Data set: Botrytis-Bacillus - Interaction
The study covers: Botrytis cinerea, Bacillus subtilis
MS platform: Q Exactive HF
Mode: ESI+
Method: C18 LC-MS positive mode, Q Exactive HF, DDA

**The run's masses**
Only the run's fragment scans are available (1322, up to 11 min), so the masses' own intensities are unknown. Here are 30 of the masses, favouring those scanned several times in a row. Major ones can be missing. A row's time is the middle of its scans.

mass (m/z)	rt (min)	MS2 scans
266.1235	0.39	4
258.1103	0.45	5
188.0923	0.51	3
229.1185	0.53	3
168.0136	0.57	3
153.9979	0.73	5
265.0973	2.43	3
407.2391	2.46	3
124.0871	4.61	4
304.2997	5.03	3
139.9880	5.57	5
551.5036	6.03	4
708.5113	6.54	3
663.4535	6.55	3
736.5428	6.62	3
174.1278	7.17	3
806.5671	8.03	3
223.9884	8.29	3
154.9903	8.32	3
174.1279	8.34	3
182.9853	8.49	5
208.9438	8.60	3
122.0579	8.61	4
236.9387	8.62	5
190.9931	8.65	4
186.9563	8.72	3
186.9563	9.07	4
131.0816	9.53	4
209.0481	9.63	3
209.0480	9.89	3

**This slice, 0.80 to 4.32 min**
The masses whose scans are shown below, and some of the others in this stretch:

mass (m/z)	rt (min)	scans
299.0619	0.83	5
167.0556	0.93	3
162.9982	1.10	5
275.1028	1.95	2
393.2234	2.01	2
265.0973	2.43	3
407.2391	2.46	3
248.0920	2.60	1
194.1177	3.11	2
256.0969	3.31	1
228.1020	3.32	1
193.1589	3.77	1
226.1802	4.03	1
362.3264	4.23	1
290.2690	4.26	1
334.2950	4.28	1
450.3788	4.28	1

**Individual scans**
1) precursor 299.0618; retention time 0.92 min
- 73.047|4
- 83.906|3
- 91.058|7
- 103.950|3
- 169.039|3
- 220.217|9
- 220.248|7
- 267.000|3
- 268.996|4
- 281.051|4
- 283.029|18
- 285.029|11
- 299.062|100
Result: Likely metal adduct ion.

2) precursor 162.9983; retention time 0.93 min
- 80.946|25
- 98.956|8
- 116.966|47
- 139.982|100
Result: Likely inorganic or metal-containing ion.

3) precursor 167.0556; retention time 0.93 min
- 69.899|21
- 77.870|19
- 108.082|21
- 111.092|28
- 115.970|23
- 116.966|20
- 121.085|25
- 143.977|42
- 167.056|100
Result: Likely inorganic or metal-containing ion. This scan alone may not settle the call.

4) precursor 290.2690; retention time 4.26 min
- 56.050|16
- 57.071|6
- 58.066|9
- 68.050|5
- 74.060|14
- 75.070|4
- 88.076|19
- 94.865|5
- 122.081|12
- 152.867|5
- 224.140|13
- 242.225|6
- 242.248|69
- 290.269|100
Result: C16H36NO3+; most likely C16H35NO3 as [M+H]+. No structure assigned. Class: Organonitrogen compounds.
Assigned peaks:
290.269 precursor
242.248 C15H32NO+
122.081 C4H12NO3+
88.076 C4H10NO+
74.060 C3H8NO+
68.050 C4H6N+
58.066 C3H8N+
57.071 C4H9+
56.050 C3H6N+
Possible structures for C16H35NO3 [M+H]+ (probability):
49% N,N-bis(2-hydroxyethyl)dodecan-1-amine oxide, CCCCCCCCCCCC[N+]([O-])(CCO)CCO
51% something else

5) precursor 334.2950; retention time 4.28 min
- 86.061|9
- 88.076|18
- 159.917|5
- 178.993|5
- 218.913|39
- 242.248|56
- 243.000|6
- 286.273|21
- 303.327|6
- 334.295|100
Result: Best ion formula, uncertain: C18H40NO4+.

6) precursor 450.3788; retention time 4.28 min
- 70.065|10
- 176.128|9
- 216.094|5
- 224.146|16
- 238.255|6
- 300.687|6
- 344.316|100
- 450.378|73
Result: Tentatively CCCCCCCCCCCCN(CCOCCOCCO)CCOCCOCCO or a related isomer (C24H51NO6, [M+H]+).
Assigned peaks:
450.378 precursor
344.316 C20H42NO3+
70.065 C4H8N+
Possible structures for C24H51NO6 [M+H]+ (probability):
42% CCCCCCCCCCCCN(CCOCCOCCO)CCOCCOCCO
58% something else

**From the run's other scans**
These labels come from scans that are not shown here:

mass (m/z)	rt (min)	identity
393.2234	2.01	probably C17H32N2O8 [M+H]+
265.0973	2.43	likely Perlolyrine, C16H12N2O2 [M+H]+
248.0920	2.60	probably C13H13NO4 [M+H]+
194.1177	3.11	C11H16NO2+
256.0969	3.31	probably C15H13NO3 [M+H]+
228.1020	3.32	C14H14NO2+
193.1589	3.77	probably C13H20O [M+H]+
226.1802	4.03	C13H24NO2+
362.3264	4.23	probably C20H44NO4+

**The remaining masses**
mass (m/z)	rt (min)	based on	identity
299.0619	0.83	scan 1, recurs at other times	probably a metal adduct ion (perhaps background, or a peak's tail)
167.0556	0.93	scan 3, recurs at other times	probably an inorganic or metal-containing ion (perhaps background, or a peak's tail)
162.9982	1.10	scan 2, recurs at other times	probably an inorganic or metal-containing ion (perhaps background, or a peak's tail)
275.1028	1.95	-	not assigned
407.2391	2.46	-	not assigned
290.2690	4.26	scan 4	probably C16H35NO3 [M+H]+
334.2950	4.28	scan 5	tentatively C18H40NO4+
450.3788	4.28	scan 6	tentatively CCCCCCCCCCCCN(CCOCCOCCO)CCOCCOCCO or an isomer, C24H51NO6 [M+H]+, usually a lab contaminant